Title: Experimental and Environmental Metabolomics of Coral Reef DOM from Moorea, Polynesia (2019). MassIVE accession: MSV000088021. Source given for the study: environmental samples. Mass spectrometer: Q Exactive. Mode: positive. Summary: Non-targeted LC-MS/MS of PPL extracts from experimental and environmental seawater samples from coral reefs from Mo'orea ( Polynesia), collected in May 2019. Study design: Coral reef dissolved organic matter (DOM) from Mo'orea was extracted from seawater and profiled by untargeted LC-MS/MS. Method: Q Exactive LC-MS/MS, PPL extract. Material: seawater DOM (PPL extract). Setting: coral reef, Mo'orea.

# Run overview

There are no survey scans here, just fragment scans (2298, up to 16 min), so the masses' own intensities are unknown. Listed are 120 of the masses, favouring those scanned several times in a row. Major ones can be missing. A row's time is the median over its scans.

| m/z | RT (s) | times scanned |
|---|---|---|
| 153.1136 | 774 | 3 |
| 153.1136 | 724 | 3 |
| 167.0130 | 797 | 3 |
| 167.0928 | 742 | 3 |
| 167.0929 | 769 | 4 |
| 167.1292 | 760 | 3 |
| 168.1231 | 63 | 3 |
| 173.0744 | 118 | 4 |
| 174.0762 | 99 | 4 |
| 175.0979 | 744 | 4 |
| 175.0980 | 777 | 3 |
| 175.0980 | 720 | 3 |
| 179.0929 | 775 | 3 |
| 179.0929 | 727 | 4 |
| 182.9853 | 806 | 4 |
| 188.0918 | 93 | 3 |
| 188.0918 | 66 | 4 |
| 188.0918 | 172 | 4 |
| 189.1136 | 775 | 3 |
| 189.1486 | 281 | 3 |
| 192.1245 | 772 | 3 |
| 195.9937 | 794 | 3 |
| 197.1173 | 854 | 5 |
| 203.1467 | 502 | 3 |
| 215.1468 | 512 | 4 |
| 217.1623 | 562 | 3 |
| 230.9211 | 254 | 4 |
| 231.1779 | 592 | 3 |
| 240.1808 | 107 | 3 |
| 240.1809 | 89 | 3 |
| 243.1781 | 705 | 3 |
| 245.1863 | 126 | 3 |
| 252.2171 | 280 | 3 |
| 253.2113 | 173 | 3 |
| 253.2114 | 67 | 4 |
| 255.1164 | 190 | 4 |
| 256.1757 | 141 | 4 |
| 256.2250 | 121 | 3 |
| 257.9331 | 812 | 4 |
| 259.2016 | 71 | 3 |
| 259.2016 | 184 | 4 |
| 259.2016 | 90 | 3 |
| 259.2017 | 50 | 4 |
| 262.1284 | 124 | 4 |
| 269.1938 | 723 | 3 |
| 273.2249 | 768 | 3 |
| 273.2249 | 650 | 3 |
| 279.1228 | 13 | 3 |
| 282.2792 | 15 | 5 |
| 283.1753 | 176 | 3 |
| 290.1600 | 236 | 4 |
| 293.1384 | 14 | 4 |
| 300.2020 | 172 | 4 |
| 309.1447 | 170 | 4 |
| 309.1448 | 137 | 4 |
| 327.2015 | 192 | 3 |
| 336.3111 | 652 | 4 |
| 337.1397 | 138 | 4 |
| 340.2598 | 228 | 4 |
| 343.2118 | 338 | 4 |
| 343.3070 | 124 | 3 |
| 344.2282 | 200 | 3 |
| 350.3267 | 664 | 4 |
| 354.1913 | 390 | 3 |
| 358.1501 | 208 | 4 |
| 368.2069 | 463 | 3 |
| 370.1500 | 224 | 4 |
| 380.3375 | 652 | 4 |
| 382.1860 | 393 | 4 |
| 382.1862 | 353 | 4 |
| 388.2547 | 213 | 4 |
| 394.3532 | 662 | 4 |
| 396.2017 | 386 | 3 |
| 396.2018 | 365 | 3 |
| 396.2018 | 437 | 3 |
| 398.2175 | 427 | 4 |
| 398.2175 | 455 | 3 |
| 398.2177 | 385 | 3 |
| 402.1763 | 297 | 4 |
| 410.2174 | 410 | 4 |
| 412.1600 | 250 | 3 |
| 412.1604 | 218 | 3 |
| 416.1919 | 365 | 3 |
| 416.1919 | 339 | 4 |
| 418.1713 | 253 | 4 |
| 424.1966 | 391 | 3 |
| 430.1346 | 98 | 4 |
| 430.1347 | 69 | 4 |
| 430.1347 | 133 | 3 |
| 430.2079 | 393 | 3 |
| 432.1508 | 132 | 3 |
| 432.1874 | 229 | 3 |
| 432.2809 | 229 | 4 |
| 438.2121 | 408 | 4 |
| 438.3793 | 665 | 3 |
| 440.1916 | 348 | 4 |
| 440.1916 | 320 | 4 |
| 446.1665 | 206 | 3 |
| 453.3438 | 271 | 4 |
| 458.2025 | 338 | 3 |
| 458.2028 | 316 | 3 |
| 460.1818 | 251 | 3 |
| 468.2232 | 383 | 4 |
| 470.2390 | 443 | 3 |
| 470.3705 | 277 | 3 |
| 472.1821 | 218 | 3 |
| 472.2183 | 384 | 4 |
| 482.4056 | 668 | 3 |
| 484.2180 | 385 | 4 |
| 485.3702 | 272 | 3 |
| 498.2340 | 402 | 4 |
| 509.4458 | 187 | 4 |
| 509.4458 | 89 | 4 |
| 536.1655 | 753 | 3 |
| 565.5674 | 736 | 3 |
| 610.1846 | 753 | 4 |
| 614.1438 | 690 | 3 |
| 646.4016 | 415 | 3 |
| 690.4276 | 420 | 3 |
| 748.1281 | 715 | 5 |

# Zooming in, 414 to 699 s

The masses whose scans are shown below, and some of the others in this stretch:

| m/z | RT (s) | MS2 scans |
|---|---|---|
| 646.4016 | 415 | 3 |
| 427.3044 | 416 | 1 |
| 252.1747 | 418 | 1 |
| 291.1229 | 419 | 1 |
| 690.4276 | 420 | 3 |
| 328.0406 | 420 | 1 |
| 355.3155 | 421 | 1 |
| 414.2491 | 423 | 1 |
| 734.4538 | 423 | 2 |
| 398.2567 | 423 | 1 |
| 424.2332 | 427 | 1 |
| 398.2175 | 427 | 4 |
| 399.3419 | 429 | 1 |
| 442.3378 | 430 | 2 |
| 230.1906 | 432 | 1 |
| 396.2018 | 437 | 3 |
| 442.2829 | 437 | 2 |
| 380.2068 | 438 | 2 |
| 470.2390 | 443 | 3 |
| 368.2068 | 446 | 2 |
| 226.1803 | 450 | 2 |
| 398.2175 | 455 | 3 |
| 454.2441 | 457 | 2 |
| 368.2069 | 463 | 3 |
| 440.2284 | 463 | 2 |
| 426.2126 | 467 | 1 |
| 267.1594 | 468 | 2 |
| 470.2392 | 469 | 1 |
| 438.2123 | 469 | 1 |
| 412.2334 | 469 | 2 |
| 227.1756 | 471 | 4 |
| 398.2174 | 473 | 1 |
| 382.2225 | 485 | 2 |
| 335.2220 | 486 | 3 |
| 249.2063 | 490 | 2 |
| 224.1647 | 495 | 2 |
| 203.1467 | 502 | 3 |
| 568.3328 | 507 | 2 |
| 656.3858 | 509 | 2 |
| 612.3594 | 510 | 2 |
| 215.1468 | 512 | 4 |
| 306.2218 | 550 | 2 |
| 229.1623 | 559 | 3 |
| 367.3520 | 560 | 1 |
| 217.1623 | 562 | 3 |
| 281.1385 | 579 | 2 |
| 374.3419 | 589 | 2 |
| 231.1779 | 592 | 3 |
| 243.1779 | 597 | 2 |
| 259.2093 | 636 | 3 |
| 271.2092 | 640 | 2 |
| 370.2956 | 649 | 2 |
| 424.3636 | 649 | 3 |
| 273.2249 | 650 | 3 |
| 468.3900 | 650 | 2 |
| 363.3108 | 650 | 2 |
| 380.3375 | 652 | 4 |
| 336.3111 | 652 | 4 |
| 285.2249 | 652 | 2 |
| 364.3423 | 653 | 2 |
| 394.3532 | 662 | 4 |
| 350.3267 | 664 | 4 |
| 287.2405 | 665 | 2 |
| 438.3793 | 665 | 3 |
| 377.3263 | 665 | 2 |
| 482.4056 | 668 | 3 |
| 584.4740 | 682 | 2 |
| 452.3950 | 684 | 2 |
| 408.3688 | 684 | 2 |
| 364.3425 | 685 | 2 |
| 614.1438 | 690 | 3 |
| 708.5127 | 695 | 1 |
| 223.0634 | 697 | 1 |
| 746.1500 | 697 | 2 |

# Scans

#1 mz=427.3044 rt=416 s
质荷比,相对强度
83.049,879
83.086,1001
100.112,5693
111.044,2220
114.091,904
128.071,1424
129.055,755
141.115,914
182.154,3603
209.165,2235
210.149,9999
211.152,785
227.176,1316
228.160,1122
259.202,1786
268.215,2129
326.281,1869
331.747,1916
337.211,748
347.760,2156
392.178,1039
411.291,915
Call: By mass alone: 129.055 C6H9O3+, 128.071 C6H10NO2+, 114.091 C6H12NO+, 111.044 C6H7O2+, 100.112 C6H14N+, 83.086 C6H11+, 83.049 C5H7O+.

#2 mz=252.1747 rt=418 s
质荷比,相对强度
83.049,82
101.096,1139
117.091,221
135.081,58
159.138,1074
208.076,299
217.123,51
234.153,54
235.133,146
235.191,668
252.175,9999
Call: By mass alone: 159.138 C9H19O2+, 117.091 C6H13O2+, 101.096 C6H13O+.

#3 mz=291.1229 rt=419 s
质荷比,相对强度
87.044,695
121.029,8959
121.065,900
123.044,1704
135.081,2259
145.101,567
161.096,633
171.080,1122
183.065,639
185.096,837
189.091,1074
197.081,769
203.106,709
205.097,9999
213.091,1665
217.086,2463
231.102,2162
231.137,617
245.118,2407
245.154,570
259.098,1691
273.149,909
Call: Ion C16H19O5+, likely [M+H]+ of C16H18O5; structure open. Confidence 0.87.
Peak formulas, by exact mass: 245.118 C15H17O3+ (loss of CH2O2); 231.102 C14H15O3+ (loss of C2H4O2); 217.086 C13H13O3+ (loss of C3H6O2); 213.091 C14H13O2+ (loss of C2H6O3); 203.106 C13H15O2+ (loss of C3H4O3); 197.081 C10H13O4+ (loss of C6H6O); 189.091 C12H13O2+ (loss of C4H6O3); 185.096 C13H13O+ (loss of C3H6O4); 183.065 C9H11O4+ (loss of C7H8O); 171.080 C12H11O+ (loss of C4H8O4); 161.096 C11H13O+ (loss of C5H6O4); 145.101 C11H13+ (loss of C5H6O5); 135.081 C9H11O+ (loss of C7H8O4); 123.044 C7H7O2+ (loss of C9H12O3); 121.065 C8H9O+ (loss of C8H10O4); 121.029 C7H5O2+ (loss of C9H14O3); 87.044 C4H7O2+

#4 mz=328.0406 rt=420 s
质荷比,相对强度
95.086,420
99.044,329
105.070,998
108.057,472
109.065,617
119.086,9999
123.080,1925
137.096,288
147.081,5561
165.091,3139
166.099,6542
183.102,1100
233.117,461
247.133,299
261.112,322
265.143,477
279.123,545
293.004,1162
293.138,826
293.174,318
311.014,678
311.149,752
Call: Ranked ion formulas (unconfirmed): C14H15ClNO4S+, score 0.40. Losses from the precursor: H2O + NH3 to 293.004. By mass alone: 123.080 C8H11O+, 119.086 C9H11+, 109.065 C7H9O+, 105.070 C8H9+.

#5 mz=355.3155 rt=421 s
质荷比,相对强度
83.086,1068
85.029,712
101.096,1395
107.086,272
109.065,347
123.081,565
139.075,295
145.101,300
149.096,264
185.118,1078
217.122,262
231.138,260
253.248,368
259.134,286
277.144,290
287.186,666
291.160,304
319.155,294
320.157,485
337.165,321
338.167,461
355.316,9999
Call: By mass alone: 149.096 C10H13O+, 145.101 C11H13+, 123.081 C8H11O+, 109.065 C7H9O+, 107.086 C8H11+, 101.096 C6H13O+, 85.029 C4H5O2+, 83.086 C6H11+.

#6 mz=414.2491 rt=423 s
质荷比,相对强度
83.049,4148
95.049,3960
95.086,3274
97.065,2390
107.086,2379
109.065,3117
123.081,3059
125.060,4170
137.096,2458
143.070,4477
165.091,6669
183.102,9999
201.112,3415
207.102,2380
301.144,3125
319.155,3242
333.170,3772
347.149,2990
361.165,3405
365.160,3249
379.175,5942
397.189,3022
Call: Ion C21H36NO7+, likely [M+H]+ of C21H35NO7; structure open. Confidence 0.86.
Peak formulas, by exact mass: 333.170 C19H25O5+; 319.155 C18H23O5+; 301.144 C18H21O4+; 207.102 C12H15O3+; 201.112 C10H17O4+; 183.102 C10H15O3+; 165.091 C10H13O2+; 143.070 C7H11O3+; 137.096 C9H13O+; 125.060 C7H9O2+; 123.081 C8H11O+; 109.065 C7H9O+; 107.086 C8H11+; 97.065 C6H9O+; 95.086 C7H11+; 95.049 C6H7O+; 83.049 C5H7O+

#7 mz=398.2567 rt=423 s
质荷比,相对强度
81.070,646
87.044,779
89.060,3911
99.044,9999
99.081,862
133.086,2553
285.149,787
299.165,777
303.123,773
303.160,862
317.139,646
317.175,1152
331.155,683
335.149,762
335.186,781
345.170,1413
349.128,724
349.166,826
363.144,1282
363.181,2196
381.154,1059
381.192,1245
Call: By mass alone: 133.086 C6H13O3+, 99.081 C6H11O+, 99.044 C5H7O2+, 89.060 C4H9O2+, 87.044 C4H7O2+, 81.070 C6H9+. Commonly read as 133.086 (polyethylene glycol unit), 89.060 (polyethylene glycol unit), though other structures fit.

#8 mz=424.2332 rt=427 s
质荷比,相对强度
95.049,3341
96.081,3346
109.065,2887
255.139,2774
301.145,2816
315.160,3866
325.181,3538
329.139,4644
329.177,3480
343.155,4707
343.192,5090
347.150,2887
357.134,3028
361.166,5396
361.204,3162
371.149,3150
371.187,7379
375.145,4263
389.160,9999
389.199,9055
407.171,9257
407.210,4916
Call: Ion formula C22H34NO7+; adduct and structure open.

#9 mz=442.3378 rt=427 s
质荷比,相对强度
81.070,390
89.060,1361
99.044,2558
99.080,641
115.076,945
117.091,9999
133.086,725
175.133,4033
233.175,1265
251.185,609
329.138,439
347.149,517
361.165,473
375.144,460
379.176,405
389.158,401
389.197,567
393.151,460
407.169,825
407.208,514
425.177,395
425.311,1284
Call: [M+NH4]+ of C21H44O8; a weak lead is PPG (7), CC(O)COC(C)COC(C)COC(C)COC(C)COC(C)COC(C)CO or something close to it. Confidence 0.56.
Chance of each structure for C21H44O8 [M+NH4]+: PPG (7), CC(O)COC(C)COC(C)COC(C)COC(C)COC(C)COC(C)CO 8%; OCCCOCCCOCCCOCCCOCCCOCCCOCCCO 3%; not listed 89%
Peak formulas, by exact mass: 425.311 C21H45O8+ (loss of NH3); 251.185 C12H27O5+ (loss of C9H21NO3); 233.175 C12H25O4+; 175.133 C9H19O3+; 133.086 C6H13O3+; 117.091 C6H13O2+; 115.076 C6H11O2+; 99.080 C6H11O+; 99.044 C5H7O2+; 89.060 C4H9O2+

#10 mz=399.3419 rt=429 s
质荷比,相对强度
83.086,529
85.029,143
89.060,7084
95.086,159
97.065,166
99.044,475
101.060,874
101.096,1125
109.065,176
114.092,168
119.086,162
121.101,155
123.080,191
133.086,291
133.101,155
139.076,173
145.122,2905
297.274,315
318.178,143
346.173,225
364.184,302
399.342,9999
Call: By mass alone: 145.122 C8H17O2+, 101.096 C6H13O+, 101.060 C5H9O2+, 99.044 C5H7O2+, 89.060 C4H9O2+, 83.086 C6H11+. Commonly read as 89.060 (polyethylene glycol unit), though other structures fit.

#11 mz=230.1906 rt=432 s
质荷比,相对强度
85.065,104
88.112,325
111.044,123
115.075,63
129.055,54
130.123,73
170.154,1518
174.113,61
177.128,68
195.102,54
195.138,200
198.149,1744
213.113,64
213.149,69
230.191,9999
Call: Not annotated.

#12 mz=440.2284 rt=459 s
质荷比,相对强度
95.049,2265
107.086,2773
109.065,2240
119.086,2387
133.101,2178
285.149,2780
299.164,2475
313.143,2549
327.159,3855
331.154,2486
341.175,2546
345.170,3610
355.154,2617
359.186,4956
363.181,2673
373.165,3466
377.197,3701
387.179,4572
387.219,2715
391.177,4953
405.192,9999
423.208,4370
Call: Ion C22H34NO8+, likely [M+NH4]+ of C22H30O8; structure open. Confidence 0.98.
Peak formulas, by exact mass: 405.192 C22H29O7+ (loss of H2O + NH3); 387.179 C22H27O6+ (loss of 2 H2O + NH3); 377.197 C21H29O6+ (loss of CH5NO2); 373.165 C21H25O6+; 363.181 C20H27O6+ (loss of C2H7NO2); 359.186 C21H27O5+; 355.154 C21H23O5+; 345.170 C20H25O5+; 341.175 C21H25O4+; 331.154 C19H23O5+; 327.159 C20H23O4+; 313.143 C19H21O4+; 299.164 C19H23O3+; 133.101 C10H13+; 119.086 C9H11+; 109.065 C7H9O+; 107.086 C8H11+; 95.049 C6H7O+

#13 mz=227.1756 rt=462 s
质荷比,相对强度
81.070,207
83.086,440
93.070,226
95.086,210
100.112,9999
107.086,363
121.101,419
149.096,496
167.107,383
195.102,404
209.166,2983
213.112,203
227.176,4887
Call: Ion formula C12H23N2O2+; adduct and structure open. Confidence 1.00.
Peak formulas, by exact mass: 227.176 C12H23N2O2+ precursor; 209.166 C12H21N2O+ (loss of H2O); 149.096 C10H13O+; 121.101 C9H13+ (loss of C3H10N2O2); 100.112 C6H14N+ (loss of C6H9NO2); 83.086 C6H11+ (loss of C6H12N2O2)

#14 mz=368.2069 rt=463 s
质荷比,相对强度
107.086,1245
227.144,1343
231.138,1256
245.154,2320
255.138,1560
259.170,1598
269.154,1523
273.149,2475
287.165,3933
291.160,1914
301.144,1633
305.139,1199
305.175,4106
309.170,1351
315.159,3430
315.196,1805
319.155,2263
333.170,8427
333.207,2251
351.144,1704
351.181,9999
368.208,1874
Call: Ion C19H30NO6+, likely [M+NH4]+ of C19H26O6; structure open. Confidence 0.96.
Peak formulas, by exact mass: 368.208 C19H30NO6+ precursor; 351.181 C19H27O6+ (loss of NH3); 333.170 C19H25O5+ (loss of H2O + NH3); 319.155 C18H23O5+; 315.159 C19H23O4+ (loss of 2 H2O + NH3); 309.170 C17H25O5+ (loss of C2H5NO); 305.175 C18H25O4+ (loss of CH5NO2); 305.139 C17H21O5+; 301.144 C18H21O4+; 291.160 C17H23O4+ (loss of C2H7NO2); 287.165 C18H23O3+; 273.149 C17H21O3+; 269.154 C18H21O2+; 259.170 C17H23O2+ (loss of C2H7NO4); 255.138 C17H19O2+; 245.154 C16H21O2+ (loss of C3H9NO4); 231.138 C15H19O2+ (loss of C4H11NO4); 227.144 C16H19O+; 107.086 C8H11+

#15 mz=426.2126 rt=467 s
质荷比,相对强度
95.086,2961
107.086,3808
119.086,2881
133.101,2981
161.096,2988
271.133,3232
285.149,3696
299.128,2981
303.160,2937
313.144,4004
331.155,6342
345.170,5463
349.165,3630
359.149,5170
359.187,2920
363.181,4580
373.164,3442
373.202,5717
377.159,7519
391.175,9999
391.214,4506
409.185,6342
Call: Ion C21H32NO8+, likely [M+NH4]+ of C21H28O8; structure open. Confidence 0.98.
Peak formulas, by exact mass: 391.175 C21H27O7+ (loss of H2O + NH3); 377.159 C20H25O7+; 373.164 C21H25O6+ (loss of 2 H2O + NH3); 363.181 C20H27O6+ (loss of CH5NO2); 359.149 C20H23O6+; 349.165 C19H25O6+ (loss of C2H7NO2); 345.170 C20H25O5+; 331.155 C19H23O5+; 313.144 C19H21O4+; 303.160 C18H23O4+ (loss of C3H9NO4); 299.128 C18H19O4+; 285.149 C18H21O3+; 161.096 C11H13O+; 133.101 C10H13+; 119.086 C9H11+; 107.086 C8H11+; 95.086 C7H11+

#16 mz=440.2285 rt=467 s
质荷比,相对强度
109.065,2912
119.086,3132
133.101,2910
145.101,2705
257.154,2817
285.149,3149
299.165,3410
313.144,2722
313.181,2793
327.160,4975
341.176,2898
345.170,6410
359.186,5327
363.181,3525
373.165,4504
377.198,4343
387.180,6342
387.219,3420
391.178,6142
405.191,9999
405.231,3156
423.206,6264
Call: Ion C22H34NO8+, likely [M+NH4]+ of C22H30O8; structure open. Confidence 0.97.
Peak formulas, by exact mass: 405.191 C22H29O7+ (loss of H2O + NH3); 387.180 C22H27O6+ (loss of 2 H2O + NH3); 373.165 C21H25O6+; 363.181 C20H27O6+ (loss of C2H7NO2); 359.186 C21H27O5+; 345.170 C20H25O5+; 341.176 C21H25O4+; 327.160 C20H23O4+; 313.181 C20H25O3+; 313.144 C19H21O4+; 299.165 C19H23O3+; 257.154 C17H21O2+ (loss of C5H13NO6); 145.101 C11H13+; 133.101 C10H13+; 119.086 C9H11+; 109.065 C7H9O+

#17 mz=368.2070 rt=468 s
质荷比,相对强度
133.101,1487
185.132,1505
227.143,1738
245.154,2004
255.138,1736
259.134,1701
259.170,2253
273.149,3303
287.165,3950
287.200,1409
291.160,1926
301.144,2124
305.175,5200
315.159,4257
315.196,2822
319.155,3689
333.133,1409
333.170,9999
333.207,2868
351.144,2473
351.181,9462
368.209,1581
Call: Ion C19H30NO6+, likely [M+NH4]+ of C19H26O6; structure open. Confidence 0.97.
Peak formulas, by exact mass: 368.209 C19H30NO6+ precursor; 351.181 C19H27O6+ (loss of NH3); 333.170 C19H25O5+ (loss of H2O + NH3); 319.155 C18H23O5+; 315.159 C19H23O4+ (loss of 2 H2O + NH3); 305.175 C18H25O4+ (loss of CH5NO2); 301.144 C18H21O4+; 291.160 C17H23O4+ (loss of C2H7NO2); 287.165 C18H23O3+; 273.149 C17H21O3+; 259.170 C17H23O2+ (loss of C2H7NO4); 259.134 C16H19O3+; 255.138 C17H19O2+; 245.154 C16H21O2+ (loss of C3H9NO4); 227.143 C16H19O+; 185.132 C14H17+ (loss of C5H13NO6); 133.101 C10H13+

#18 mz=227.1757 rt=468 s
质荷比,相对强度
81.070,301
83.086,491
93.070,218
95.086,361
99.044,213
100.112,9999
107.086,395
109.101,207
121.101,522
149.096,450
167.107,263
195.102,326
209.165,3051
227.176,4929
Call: Ion formula C12H23N2O2+; adduct and structure open. Confidence 1.00.
Peak formulas, by exact mass: 227.176 C12H23N2O2+ precursor; 209.165 C12H21N2O+ (loss of H2O); 149.096 C10H13O+; 121.101 C9H13+ (loss of C3H10N2O2); 100.112 C6H14N+ (loss of C6H9NO2); 83.086 C6H11+ (loss of C6H12N2O2)

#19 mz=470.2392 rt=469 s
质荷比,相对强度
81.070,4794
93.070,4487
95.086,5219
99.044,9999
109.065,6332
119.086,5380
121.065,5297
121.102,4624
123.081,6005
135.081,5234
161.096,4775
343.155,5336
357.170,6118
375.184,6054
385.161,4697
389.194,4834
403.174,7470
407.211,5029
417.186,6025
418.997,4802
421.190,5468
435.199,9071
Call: Ion C23H36NO9+, likely [M+NH4]+ of C23H32O9; structure open. Confidence 0.97.
Peak formulas, by exact mass: 403.174 C22H27O7+; 357.170 C21H25O5+; 343.155 C20H23O5+; 161.096 C11H13O+; 135.081 C9H11O+; 123.081 C8H11O+; 121.102 C9H13+; 121.065 C8H9O+; 119.086 C9H11+; 109.065 C7H9O+; 99.044 C5H7O2+; 95.086 C7H11+; 93.070 C7H9+; 81.070 C6H9+

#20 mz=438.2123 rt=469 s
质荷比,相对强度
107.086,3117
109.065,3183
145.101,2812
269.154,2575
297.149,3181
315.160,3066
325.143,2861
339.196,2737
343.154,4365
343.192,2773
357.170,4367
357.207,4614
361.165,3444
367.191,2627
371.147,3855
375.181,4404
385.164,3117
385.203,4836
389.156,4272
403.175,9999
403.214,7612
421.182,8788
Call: Ion C22H32NO8+, likely [M+NH4]+ of C22H28O8; structure open. Confidence 0.94.
Peak formulas, by exact mass: 403.175 C22H27O7+ (loss of H2O + NH3); 375.181 C21H27O6+ (loss of CH5NO2); 361.165 C20H25O6+ (loss of C2H7NO2); 357.170 C21H25O5+; 343.192 C21H27O4+ (loss of CH5NO4); 343.154 C20H23O5+; 325.143 C20H21O4+; 315.160 C19H23O4+ (loss of C3H9NO4); 297.149 C19H21O3+; 269.154 C18H21O2+ (loss of C4H11NO6); 145.101 C11H13+; 109.065 C7H9O+; 107.086 C8H11+

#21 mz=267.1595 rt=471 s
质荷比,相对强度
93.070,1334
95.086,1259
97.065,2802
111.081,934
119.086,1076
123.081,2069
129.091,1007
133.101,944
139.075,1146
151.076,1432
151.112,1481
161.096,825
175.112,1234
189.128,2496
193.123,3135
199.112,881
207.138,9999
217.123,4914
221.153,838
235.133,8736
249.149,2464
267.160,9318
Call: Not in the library, but it fragments like Methyl jasmonate (CCC=CCC1C(=O)CCC1CC(=O)OC) offset by +42.0106 = +C2H2O. (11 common, 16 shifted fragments) So [M+H]+ of C15H22O4. Treat the relationship as a lead only.
Peak formulas, by exact mass: 267.160 C15H23O4+ precursor; 249.149 C15H21O3+ (loss of H2O); 235.133 C14H19O3+ (loss of CH4O); 217.123 C14H17O2+; 207.138 C13H19O2+ (loss of C2H4O2); 193.123 C12H17O2+ (loss of C3H6O2); 189.128 C13H17O+ (loss of C2H6O3); 175.112 C12H15O+ (loss of C3H8O3); 161.096 C11H13O+ (loss of C4H10O3); 151.112 C10H15O+ (loss of C5H8O3); 151.076 C9H11O2+ (loss of C6H12O2); 139.075 C8H11O2+ (loss of C7H12O2); 133.101 C10H13+ (loss of C5H10O4); 123.081 C8H11O+ (loss of C7H12O3); 119.086 C9H11+ (loss of C6H12O4); 111.081 C7H11O+ (loss of C8H12O3); 97.065 C6H9O+ (loss of C9H14O3); 95.086 C7H11+ (loss of C8H12O4); 93.070 C7H9+ (loss of C8H14O4)

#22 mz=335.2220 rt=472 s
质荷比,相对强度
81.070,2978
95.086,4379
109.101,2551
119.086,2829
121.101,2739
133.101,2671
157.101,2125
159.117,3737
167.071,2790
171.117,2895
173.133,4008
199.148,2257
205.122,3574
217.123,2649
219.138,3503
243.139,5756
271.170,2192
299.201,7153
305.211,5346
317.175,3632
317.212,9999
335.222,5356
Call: Ion formula C20H31O4+; adduct and structure open. Confidence 1.00.
Peak formulas, by exact mass: 335.222 C20H31O4+ precursor; 317.212 C20H29O3+ (loss of H2O); 305.211 C19H29O3+ (loss of CH2O); 299.201 C20H27O2+ (loss of 2 H2O); 271.170 C18H23O2+; 219.138 C14H19O2+ (loss of C6H12O2); 217.123 C14H17O2+ (loss of C6H14O2); 205.122 C13H17O2+ (loss of C7H14O2); 199.148 C15H19+ (loss of C5H12O4); 173.133 C13H17+ (loss of C7H14O4); 171.117 C13H15+ (loss of C7H16O4); 167.071 C9H11O3+ (loss of C11H20O); 159.117 C12H15+ (loss of C8H16O4); 157.101 C12H13+ (loss of C8H18O4); 133.101 C10H13+; 121.101 C9H13+; 119.086 C9H11+; 109.101 C8H13+; 95.086 C7H11+; 81.070 C6H9+

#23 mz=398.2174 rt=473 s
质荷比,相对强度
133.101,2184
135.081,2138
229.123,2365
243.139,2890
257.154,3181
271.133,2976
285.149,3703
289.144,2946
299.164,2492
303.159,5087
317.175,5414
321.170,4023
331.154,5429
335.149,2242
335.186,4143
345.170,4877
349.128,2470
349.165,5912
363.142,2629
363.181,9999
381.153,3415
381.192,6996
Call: Ion C20H32NO7+, likely [M+NH4]+ of C20H28O7; structure open. Confidence 0.93.
Peak formulas, by exact mass: 381.192 C20H29O7+ (loss of NH3); 363.181 C20H27O6+ (loss of H2O + NH3); 349.165 C19H25O6+; 345.170 C20H25O5+ (loss of 2 H2O + NH3); 335.186 C19H27O5+ (loss of CH5NO2); 335.149 C18H23O6+; 331.154 C19H23O5+; 321.170 C18H25O5+ (loss of C2H7NO2); 317.175 C19H25O4+; 303.159 C18H23O4+; 299.164 C19H23O3+; 289.144 C17H21O4+; 285.149 C18H21O3+; 271.133 C17H19O3+; 257.154 C17H21O2+; 135.081 C9H11O+; 133.101 C10H13+

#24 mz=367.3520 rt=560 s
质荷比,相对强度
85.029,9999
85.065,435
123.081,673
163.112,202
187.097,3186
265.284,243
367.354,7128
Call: By mass alone: 123.081 C8H11O+, 85.029 C4H5O2+.

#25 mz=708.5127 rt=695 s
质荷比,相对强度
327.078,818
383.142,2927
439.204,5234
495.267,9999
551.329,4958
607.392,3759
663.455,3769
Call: Likely siloxane background ion. A better scan would help confirm this. Confidence 0.93.

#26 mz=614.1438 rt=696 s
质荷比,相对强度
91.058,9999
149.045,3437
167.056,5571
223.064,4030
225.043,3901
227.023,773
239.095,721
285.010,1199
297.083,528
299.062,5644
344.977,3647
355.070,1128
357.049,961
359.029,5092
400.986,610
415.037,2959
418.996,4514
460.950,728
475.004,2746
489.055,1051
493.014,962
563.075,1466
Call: Likely siloxane background ion. Confidence 0.95.

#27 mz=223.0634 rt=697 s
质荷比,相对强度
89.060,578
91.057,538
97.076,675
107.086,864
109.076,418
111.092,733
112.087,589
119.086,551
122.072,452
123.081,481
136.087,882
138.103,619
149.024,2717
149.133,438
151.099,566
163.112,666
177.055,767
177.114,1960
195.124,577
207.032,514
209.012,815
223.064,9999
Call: By mass alone: 136.087 C7H10N3+, 122.072 C6H8N3+, 119.086 C9H11+, 111.092 C6H11N2+, 109.076 C6H9N2+, 107.086 C8H11+, 97.076 C5H9N2+, 89.060 C4H9O2+. Commonly read as 89.060 (polyethylene glycol unit), though other structures fit.

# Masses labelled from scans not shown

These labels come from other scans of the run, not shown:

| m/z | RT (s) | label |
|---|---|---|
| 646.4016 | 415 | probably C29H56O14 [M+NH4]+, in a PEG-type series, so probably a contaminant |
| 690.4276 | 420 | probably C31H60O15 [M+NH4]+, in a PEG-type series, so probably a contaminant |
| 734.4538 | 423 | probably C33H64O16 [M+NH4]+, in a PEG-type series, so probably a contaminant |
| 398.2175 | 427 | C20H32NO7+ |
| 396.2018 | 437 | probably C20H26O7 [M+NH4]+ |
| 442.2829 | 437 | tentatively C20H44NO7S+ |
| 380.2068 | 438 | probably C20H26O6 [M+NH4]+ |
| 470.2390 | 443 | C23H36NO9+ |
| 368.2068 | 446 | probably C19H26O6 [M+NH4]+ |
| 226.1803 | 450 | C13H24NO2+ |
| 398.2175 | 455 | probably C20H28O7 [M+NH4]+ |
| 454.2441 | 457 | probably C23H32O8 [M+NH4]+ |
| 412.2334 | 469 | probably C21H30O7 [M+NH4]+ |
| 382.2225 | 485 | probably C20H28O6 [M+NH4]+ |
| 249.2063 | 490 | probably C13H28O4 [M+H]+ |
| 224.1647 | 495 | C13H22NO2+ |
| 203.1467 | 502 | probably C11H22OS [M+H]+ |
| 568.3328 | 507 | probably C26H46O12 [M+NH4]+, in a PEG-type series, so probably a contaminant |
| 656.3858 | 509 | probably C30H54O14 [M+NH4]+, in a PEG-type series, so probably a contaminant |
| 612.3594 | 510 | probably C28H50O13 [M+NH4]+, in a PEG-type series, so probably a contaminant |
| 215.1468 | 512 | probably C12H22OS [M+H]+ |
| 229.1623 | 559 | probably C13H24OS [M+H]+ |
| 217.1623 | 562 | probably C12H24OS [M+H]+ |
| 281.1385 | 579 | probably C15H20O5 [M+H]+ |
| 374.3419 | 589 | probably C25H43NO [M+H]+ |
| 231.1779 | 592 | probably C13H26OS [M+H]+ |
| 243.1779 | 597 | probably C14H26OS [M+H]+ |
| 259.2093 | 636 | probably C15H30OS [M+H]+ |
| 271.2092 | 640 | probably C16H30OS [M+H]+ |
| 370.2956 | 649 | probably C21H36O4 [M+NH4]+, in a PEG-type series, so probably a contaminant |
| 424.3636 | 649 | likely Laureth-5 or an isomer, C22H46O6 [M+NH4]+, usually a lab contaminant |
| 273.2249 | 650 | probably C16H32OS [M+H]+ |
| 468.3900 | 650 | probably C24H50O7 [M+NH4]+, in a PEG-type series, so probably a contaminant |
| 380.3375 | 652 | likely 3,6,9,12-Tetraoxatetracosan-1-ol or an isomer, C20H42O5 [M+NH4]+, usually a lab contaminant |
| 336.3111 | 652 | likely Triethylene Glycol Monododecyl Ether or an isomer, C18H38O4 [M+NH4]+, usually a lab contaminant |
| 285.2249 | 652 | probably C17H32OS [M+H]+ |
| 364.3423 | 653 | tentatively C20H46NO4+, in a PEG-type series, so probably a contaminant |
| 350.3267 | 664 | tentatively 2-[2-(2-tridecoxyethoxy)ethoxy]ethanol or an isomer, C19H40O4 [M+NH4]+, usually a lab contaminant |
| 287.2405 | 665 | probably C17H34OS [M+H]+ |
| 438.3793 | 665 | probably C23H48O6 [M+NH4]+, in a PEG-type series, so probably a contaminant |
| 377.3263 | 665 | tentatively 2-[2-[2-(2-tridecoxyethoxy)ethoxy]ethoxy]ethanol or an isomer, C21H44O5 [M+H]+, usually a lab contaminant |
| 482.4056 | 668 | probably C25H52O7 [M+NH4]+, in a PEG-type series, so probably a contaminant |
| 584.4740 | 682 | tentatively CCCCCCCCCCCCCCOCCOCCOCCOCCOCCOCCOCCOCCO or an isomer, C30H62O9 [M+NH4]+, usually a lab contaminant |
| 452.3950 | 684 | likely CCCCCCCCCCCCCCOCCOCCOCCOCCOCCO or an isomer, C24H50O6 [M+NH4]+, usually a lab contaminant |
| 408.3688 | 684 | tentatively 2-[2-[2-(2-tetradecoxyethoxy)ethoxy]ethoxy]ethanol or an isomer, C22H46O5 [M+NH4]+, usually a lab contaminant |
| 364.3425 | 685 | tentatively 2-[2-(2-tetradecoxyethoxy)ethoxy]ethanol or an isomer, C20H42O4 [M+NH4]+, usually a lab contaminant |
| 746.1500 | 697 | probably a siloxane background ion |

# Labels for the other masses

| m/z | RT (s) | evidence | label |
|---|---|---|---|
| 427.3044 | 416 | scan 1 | unknown |
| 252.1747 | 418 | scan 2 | unknown |
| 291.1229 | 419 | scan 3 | probably C16H18O5 [M+H]+ |
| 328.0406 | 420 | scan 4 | unknown |
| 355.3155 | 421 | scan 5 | unknown |
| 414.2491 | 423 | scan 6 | probably C21H35NO7 [M+H]+ |
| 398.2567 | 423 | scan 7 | unknown |
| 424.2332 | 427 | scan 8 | probably C22H34NO7+ |
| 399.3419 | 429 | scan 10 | unknown |
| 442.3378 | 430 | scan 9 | tentatively PPG (7) or an isomer, C21H44O8 [M+NH4]+, usually a lab contaminant |
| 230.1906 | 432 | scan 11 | unknown |
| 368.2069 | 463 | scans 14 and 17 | probably C19H26O6 [M+NH4]+ |
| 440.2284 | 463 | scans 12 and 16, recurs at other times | probably C22H30O8 [M+NH4]+ (perhaps background, or a peak's tail) |
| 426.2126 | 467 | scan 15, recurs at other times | probably C21H28O8 [M+NH4]+ (perhaps background, or a peak's tail) |
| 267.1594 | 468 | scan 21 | probably C15H22O4 [M+H]+ |
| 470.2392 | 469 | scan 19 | probably C23H32O9 [M+NH4]+ |
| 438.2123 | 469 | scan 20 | probably C22H28O8 [M+NH4]+ |
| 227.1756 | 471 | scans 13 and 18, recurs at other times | C12H23N2O2+ (perhaps background, or a peak's tail) |
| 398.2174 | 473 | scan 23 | probably C20H28O7 [M+NH4]+ |
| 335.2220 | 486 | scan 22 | C20H31O4+ |
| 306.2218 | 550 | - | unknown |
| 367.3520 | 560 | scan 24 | unknown |
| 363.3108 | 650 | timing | probably [M+H]+ of the molecule that gives 380.3375 (likely 3,6,9,12-Tetraoxatetracosan-1-ol or an isomer), usually a lab contaminant |
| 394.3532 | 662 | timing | probably [M+NH4]+ of the molecule that gives 377.3263 (C21H44O5), usually a lab contaminant |
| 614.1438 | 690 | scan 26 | probably a siloxane background ion |
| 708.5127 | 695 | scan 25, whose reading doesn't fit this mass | unknown |
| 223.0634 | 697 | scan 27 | unknown |

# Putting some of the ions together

- At 652 s, 2 masses probably come from one molecule, likely 3,6,9,12-Tetraoxatetracosan-1-ol or an isomer (C20H42O5), usually a lab contaminant: 380.3375 [M+NH4]+ and 363.3108 [M+H]+.
- At 665 s, 2 masses probably come from one molecule, tentatively 2-[2-[2-(2-tridecoxyethoxy)ethoxy]ethoxy]ethanol or an isomer (C21H44O5), usually a lab contaminant: 377.3263 [M+H]+ and 394.3532 [M+NH4]+.